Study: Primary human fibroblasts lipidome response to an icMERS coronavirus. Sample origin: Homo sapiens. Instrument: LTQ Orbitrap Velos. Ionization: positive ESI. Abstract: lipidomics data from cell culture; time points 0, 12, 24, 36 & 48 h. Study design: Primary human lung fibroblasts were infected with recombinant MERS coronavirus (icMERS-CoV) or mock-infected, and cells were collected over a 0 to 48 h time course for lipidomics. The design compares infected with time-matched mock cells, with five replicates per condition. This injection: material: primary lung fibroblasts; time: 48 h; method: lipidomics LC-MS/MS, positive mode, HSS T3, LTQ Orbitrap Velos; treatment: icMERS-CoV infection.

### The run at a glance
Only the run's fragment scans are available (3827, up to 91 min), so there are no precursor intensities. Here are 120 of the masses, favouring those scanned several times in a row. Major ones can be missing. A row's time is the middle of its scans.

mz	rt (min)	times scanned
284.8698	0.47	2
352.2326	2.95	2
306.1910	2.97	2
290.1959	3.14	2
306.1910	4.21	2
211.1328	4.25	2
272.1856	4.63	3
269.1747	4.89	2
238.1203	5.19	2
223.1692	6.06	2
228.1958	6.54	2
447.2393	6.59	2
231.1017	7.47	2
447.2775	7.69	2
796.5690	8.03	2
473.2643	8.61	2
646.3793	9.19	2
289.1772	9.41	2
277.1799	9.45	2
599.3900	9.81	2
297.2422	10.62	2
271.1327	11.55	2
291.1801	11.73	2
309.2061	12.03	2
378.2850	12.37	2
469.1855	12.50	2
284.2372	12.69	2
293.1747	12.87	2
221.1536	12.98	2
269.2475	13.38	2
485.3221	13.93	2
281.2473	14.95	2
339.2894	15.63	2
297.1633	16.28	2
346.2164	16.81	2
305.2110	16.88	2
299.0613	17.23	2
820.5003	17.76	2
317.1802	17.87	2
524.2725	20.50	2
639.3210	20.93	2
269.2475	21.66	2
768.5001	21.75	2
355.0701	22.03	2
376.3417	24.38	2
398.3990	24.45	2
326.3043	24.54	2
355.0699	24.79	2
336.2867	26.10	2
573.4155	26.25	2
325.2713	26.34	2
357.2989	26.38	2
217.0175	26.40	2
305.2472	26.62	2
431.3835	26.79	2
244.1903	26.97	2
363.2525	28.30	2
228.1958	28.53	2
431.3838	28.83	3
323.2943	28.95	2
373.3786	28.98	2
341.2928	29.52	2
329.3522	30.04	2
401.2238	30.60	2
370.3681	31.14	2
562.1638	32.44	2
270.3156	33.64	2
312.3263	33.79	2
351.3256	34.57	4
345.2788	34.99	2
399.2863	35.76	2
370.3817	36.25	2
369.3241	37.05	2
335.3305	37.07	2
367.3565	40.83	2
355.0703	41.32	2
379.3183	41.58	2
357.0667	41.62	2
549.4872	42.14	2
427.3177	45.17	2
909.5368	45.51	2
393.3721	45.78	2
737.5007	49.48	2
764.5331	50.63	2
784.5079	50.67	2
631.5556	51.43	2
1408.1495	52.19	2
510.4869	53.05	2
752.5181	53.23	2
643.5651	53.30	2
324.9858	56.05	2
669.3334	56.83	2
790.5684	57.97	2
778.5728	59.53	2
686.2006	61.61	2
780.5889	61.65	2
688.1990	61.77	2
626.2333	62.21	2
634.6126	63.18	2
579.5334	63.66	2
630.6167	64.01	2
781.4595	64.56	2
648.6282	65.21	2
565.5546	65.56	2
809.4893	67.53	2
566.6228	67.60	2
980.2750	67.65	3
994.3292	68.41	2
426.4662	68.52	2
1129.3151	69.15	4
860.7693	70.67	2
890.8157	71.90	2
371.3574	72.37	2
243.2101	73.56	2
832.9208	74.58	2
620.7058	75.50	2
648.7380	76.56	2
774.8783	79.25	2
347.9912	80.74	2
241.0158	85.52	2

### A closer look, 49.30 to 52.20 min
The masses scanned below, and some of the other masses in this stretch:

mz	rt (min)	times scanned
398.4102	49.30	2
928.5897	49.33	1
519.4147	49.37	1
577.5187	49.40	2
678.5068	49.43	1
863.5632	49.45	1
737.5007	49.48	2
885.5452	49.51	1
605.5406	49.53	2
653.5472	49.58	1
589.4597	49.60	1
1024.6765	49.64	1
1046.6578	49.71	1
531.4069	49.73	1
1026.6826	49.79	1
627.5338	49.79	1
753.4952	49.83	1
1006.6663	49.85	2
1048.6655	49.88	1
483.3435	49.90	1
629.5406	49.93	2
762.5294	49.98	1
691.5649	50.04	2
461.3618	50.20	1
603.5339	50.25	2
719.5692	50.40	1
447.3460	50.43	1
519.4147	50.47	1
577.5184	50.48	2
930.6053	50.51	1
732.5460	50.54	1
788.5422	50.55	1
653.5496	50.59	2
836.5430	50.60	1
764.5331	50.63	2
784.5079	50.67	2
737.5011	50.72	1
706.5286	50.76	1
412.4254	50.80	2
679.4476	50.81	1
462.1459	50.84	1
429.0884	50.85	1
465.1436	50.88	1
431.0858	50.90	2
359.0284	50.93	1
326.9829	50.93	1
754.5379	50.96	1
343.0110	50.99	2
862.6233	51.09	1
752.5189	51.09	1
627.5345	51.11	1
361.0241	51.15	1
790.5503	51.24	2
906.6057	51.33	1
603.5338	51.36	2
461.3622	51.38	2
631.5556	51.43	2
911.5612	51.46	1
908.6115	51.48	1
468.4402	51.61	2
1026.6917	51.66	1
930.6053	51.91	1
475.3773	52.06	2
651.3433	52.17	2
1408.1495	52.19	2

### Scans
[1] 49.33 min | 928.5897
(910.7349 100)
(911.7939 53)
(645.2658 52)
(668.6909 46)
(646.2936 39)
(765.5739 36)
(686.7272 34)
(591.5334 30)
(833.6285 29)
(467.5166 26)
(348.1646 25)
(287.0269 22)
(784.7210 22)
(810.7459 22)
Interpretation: Best ion formula, uncertain: C49H87NO13P+.

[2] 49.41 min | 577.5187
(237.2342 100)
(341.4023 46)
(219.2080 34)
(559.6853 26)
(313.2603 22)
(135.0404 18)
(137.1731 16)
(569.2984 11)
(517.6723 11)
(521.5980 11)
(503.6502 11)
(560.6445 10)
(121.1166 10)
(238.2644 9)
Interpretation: Best ion formula, uncertain: C37H69O4+.

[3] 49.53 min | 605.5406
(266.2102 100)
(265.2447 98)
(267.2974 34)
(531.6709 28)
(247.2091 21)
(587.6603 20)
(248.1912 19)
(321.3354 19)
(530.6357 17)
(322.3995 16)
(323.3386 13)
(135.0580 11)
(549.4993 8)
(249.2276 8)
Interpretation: Best ion formula, uncertain: C39H71O4+. What was isolated is the M+2 isotope of that ion.

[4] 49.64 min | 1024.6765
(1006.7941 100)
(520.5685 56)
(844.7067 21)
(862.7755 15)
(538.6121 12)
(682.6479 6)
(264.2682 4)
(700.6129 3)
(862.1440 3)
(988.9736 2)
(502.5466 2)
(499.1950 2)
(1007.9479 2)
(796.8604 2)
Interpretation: Best ion formula, uncertain: C52H98NO18+. Some main peaks are unassigned, so the spectrum may be mixed.

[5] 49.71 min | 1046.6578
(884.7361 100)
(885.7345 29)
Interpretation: Best ion formula, uncertain: C52H97NNaO18+. This scan alone may not settle the call.

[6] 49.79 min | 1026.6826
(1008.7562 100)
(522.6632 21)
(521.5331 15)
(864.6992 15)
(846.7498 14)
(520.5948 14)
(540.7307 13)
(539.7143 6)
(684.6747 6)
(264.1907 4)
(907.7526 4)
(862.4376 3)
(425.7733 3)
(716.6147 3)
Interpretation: Best ion formula, uncertain: C52H98NO18+. What was isolated is the M+2 isotope of that ion.

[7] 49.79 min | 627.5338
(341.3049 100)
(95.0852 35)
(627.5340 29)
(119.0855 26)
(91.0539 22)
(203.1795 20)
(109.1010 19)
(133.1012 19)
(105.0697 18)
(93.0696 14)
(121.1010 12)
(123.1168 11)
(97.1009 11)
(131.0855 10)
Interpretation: Best ion formula, uncertain: C41H71O4+.
Peak assignments:
  91.0539 C7H7+
  93.0696 C7H9+
  95.0852 C7H11+
  97.1009 C7H13+
  105.0697 C8H9+
  109.1010 C8H13+
  119.0855 C9H11+
  121.1010 C9H13+
  123.1168 C9H15+
  131.0855 C10H11+
  133.1012 C10H13+
  203.1795 C15H23+
  341.3049 C21H41O3+
  627.5340 precursor

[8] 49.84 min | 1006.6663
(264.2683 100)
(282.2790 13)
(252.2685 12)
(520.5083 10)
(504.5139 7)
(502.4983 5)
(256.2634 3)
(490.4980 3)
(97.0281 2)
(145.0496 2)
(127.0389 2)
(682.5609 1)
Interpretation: Likely formula C52H97NO18 ([M+H-H2O]+, ion C52H96NO17+). Class: Sphingolipids.
Chance of each structure for C52H97NO18 [M+H-H2O]+:
  CCCCCCCCCCCCCC=CC(O)C(COC1OC(CO)C(OC2OC(CO)C(OC3OC(CO)C(O)C(O)C3O)C(O)C2O)C(O)C1O)NC(=O)CCCCCCCCCCCCCCC 0.24
  iGb3Cer d18:1/16:0, CCCCCCCCCCCCCC=CC(O)C(COC1OC(CO)C(OC2OC(CO)C(O)C(OC3OC(CO)C(O)C(O)C3O)C2O)C(O)C1O)NC(=O)CCCCCCCCCCCCCCC 0.06
  CCCCCCCCCCCCCC=CC(O)C(COC1OC(COC2OC(COC3OC(CO)C(O)C(O)C3O)C(O)C(O)C2O)C(O)C(O)C1O)NC(=O)CCCCCCCCCCCCCCC 0.04
  none of these 0.66
Peak assignments:
  252.2685 C17H34N+
  264.2683 C18H34N+
  282.2790 C18H36NO+
  502.4983 C34H64NO+
  504.5139 C34H66NO+

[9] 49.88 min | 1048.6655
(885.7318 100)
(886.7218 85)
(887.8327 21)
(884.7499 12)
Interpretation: Best ion formula, uncertain: C52H97NNaO18+. What was isolated is the M+2 isotope of that ion.

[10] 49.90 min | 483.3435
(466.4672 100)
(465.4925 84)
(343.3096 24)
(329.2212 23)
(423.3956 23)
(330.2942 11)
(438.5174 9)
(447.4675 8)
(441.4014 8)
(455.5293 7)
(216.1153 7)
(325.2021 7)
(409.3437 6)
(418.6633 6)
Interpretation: The ion is C29H48NaO4+. Another ion of the same compound would help confirm this.

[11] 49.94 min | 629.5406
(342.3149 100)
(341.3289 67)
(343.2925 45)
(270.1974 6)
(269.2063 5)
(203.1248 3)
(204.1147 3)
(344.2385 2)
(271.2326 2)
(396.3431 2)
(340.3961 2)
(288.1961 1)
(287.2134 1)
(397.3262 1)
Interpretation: Best ion formula, uncertain: C41H71O4+. What was isolated is the M+2 isotope of that ion.

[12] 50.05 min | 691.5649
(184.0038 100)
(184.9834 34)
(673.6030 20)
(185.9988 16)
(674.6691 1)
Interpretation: Best ion formula, uncertain: C38H78N2O6P+. What was isolated is the M+2 isotope of that ion.

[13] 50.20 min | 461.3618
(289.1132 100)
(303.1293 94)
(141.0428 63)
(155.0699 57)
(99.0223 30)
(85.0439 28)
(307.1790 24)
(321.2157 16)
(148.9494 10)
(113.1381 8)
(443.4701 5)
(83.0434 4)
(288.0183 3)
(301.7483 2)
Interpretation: Best ion formula, uncertain: C29H49O4+. This scan alone may not settle the call. Some main peaks are unassigned, so the spectrum may be mixed.

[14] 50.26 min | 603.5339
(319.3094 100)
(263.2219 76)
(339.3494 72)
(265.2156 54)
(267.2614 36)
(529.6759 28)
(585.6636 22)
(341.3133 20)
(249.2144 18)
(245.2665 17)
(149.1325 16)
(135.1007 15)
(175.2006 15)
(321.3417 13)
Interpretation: Best ion formula, uncertain: C39H71O4+.

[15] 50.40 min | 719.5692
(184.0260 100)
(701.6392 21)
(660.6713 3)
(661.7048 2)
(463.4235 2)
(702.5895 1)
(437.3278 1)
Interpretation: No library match. Formula candidates: C39H80N2O7P+, score 0.16.

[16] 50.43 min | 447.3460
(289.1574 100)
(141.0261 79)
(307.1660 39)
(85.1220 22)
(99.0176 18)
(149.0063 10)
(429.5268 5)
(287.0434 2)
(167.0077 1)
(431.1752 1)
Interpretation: Best ion formula, uncertain: C28H47O4+. This scan alone may not settle the call. Some main peaks are unassigned, so the spectrum may be mixed.

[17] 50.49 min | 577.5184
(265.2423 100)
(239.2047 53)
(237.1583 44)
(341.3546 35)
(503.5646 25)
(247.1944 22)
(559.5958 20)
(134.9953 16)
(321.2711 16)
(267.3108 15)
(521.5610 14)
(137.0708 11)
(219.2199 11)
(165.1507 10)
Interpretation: The ion is C37H69O4+. This scan alone may not settle the call.

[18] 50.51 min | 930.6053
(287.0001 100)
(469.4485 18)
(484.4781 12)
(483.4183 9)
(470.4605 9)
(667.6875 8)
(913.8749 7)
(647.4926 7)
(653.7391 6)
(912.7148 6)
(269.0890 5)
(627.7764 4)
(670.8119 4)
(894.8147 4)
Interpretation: Tentatively the lipid PI 40:5 (C49H85O13P, [M+NH4]+).
Peak assignments:
  483.4183 C33H55O2+

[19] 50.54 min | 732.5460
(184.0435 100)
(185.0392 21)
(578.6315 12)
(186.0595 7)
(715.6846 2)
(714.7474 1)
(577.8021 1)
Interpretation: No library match. Formula candidates: C40H80NO6P2+, score 0.20.

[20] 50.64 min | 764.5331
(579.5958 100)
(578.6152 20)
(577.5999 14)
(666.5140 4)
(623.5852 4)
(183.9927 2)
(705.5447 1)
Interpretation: Tentatively the lipid PS 34:1 (C40H76NO10P, [M+H]+). What was isolated is the M+2 isotope of that ion.

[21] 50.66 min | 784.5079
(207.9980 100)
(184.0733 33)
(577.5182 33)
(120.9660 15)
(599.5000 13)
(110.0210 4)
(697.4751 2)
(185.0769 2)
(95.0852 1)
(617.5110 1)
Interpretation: Best ion formula, uncertain: C40H76NNaO10P+. Class: Glycerophospholipids.
Peak assignments:
  207.9980 C3H8NNaO6P+

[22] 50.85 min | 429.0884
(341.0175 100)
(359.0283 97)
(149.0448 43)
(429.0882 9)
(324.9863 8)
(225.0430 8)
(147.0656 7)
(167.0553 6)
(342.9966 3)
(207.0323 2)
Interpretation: Likely siloxane background ion.

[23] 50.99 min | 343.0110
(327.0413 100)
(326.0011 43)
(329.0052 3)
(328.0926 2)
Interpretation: Likely inorganic or metal-containing ion. This scan alone may not settle the call.

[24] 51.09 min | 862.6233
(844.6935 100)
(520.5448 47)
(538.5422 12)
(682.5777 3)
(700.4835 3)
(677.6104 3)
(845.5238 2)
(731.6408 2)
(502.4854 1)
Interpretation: The ion is C46H88NO13+. This scan alone may not settle the call. Some main peaks are unassigned, so the spectrum may be mixed.

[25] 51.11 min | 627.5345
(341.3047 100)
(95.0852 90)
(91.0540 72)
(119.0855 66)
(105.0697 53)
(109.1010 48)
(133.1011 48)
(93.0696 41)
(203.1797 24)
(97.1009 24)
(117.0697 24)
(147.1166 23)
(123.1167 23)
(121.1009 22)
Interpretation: Best ion formula, uncertain: C41H71O4+.
Peak assignments:
  91.0540 C7H7+
  93.0696 C7H9+
  95.0852 C7H11+
  97.1009 C7H13+
  105.0697 C8H9+
  109.1010 C8H13+
  117.0697 C9H9+
  119.0855 C9H11+
  121.1009 C9H13+
  123.1167 C9H15+
  133.1011 C10H13+
  147.1166 C11H15+
  203.1797 C15H23+
  341.3047 C21H41O3+

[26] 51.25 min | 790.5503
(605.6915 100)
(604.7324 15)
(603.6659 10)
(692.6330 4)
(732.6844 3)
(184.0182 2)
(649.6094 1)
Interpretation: Best ion formula, uncertain: C42H79NO10P+. What was isolated is the M+2 isotope of that ion.

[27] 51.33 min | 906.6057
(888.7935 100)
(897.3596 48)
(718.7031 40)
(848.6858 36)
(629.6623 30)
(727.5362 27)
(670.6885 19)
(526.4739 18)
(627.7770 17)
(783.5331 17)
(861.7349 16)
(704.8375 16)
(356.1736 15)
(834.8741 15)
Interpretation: Best ion formula, uncertain: C47H89NO13P+. Some main peaks are unassigned, so the spectrum may be mixed.

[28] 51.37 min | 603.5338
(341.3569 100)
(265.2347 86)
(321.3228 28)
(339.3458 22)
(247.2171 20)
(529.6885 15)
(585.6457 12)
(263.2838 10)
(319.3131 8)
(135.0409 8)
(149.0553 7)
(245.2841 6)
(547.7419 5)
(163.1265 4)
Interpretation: The ion is C39H71O4+. This scan alone may not settle the call. Some main peaks are unassigned, so the spectrum may be mixed.

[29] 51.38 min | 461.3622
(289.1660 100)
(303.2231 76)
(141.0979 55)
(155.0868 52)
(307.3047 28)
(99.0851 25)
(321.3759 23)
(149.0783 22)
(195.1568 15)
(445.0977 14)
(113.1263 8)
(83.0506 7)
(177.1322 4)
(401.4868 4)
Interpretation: Best ion formula, uncertain: C29H49O4+. This scan alone may not settle the call. Some main peaks are unassigned, so the spectrum may be mixed.

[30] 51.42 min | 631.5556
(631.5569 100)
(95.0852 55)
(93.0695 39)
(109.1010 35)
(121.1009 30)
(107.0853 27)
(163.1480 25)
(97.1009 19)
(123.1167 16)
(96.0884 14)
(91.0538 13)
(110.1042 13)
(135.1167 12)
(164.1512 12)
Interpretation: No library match. Formula candidates: C43H71N2O+, score 0.19. Low-mass fragments fit 163.1480 C12H19+, 135.1167 C10H15+, 123.1167 C9H15+, 121.1009 C9H13+, 109.1010 C8H13+, 107.0853 C8H11+, 97.1009 C7H13+, 95.0852 C7H11+, 93.0695 C7H9+, 91.0538 C7H7+. Often a marker: 91.0538 (benzyl or tropylium); isomers are possible.

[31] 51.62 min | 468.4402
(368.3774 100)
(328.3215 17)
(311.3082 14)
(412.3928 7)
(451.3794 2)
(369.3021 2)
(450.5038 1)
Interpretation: Best ion formula, uncertain: C29H58NO3+. Some main peaks are unassigned, so the spectrum may be mixed.

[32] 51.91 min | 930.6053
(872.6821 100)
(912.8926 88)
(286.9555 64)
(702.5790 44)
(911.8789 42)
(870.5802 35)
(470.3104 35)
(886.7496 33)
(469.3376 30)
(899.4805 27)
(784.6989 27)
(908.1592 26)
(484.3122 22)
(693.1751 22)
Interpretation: Best ion formula, uncertain: C49H89NO13P+. Some main peaks are unassigned, so the spectrum may be mixed.

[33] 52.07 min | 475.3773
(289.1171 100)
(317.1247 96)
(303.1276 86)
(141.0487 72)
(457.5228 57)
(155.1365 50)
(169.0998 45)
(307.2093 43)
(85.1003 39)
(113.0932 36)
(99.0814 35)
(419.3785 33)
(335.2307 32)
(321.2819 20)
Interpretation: The ion is C30H51O4+. This scan alone may not settle the call. Some main peaks are unassigned, so the spectrum may be mixed.

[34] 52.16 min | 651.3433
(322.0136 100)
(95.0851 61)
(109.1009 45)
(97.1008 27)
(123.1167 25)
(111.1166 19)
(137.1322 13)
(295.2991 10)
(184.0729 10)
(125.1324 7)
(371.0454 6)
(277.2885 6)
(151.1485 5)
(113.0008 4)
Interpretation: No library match. No formula scored well. Low-mass fragments fit 137.1322 C10H17+, 125.1324 C9H17+, 123.1167 C9H15+, 111.1166 C8H15+, 109.1009 C8H13+, 97.1008 C7H13+, 95.0851 C7H11+.

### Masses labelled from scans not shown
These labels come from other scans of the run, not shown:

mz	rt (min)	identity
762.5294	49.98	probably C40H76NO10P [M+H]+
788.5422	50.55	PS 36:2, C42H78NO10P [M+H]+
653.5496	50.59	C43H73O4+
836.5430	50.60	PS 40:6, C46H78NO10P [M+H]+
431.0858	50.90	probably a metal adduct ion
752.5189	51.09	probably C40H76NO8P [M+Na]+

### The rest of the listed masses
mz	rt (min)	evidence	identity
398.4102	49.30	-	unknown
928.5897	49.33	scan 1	tentatively C49H87NO13P+
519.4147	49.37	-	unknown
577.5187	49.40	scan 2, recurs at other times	tentatively C37H69O4+ (perhaps background, or a peak's tail)
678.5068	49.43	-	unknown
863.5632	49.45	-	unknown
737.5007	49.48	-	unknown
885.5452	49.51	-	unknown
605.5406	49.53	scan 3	perhaps an isotope peak of C39H71O4+
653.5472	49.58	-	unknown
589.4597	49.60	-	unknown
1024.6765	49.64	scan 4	tentatively C52H98NO18+ (the spectrum may be mixed)
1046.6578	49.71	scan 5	tentatively C52H97NNaO18+
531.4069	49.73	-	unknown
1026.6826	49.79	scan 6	perhaps an isotope peak of C52H98NO18+
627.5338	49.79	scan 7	tentatively C41H71O4+
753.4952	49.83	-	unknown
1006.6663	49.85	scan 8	probably C52H97NO18 [M+H-H2O]+
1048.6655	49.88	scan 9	perhaps an isotope peak of C52H97NNaO18+
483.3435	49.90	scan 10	probably C29H48NaO4+
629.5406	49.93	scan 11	perhaps an isotope peak of C41H71O4+
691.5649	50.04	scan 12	perhaps an isotope peak of C38H78N2O6P+
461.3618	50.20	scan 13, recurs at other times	tentatively C29H49O4+ (the spectrum may be mixed) (perhaps background, or a peak's tail)
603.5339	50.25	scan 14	tentatively C39H71O4+
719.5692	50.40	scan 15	unknown
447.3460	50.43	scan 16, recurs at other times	tentatively C28H47O4+ (the spectrum may be mixed) (perhaps background, or a peak's tail)
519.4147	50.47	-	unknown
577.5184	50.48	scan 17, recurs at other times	probably C37H69O4+ (perhaps background, or a peak's tail)
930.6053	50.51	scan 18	tentatively PI 40:5, C49H85O13P [M+NH4]+
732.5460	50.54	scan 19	unknown
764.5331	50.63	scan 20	perhaps an isotope peak of C40H77NO10P+
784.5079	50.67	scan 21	tentatively C40H76NNaO10P+
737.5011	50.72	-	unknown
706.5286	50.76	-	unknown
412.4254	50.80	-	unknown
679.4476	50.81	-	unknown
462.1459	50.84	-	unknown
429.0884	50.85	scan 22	probably a siloxane background ion
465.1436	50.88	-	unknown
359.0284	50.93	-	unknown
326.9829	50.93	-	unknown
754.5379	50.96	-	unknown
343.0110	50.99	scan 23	probably an inorganic or metal-containing ion
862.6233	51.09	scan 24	probably C46H88NO13+ (the spectrum may be mixed)
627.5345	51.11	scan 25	tentatively C41H71O4+
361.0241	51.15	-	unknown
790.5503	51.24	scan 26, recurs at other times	perhaps an isotope peak of C42H79NO10P+ (perhaps background, or a peak's tail)
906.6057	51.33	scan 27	tentatively C47H89NO13P+ (the spectrum may be mixed)
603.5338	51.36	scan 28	probably C39H71O4+ (the spectrum may be mixed)
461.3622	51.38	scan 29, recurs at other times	tentatively C29H49O4+ (the spectrum may be mixed) (perhaps background, or a peak's tail)
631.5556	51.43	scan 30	unknown
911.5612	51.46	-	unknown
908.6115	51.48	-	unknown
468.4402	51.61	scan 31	tentatively C29H58NO3+ (the spectrum may be mixed)
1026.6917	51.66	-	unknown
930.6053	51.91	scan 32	tentatively C49H89NO13P+ (the spectrum may be mixed)
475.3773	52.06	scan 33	probably C30H51O4+ (the spectrum may be mixed)
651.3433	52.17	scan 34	unknown
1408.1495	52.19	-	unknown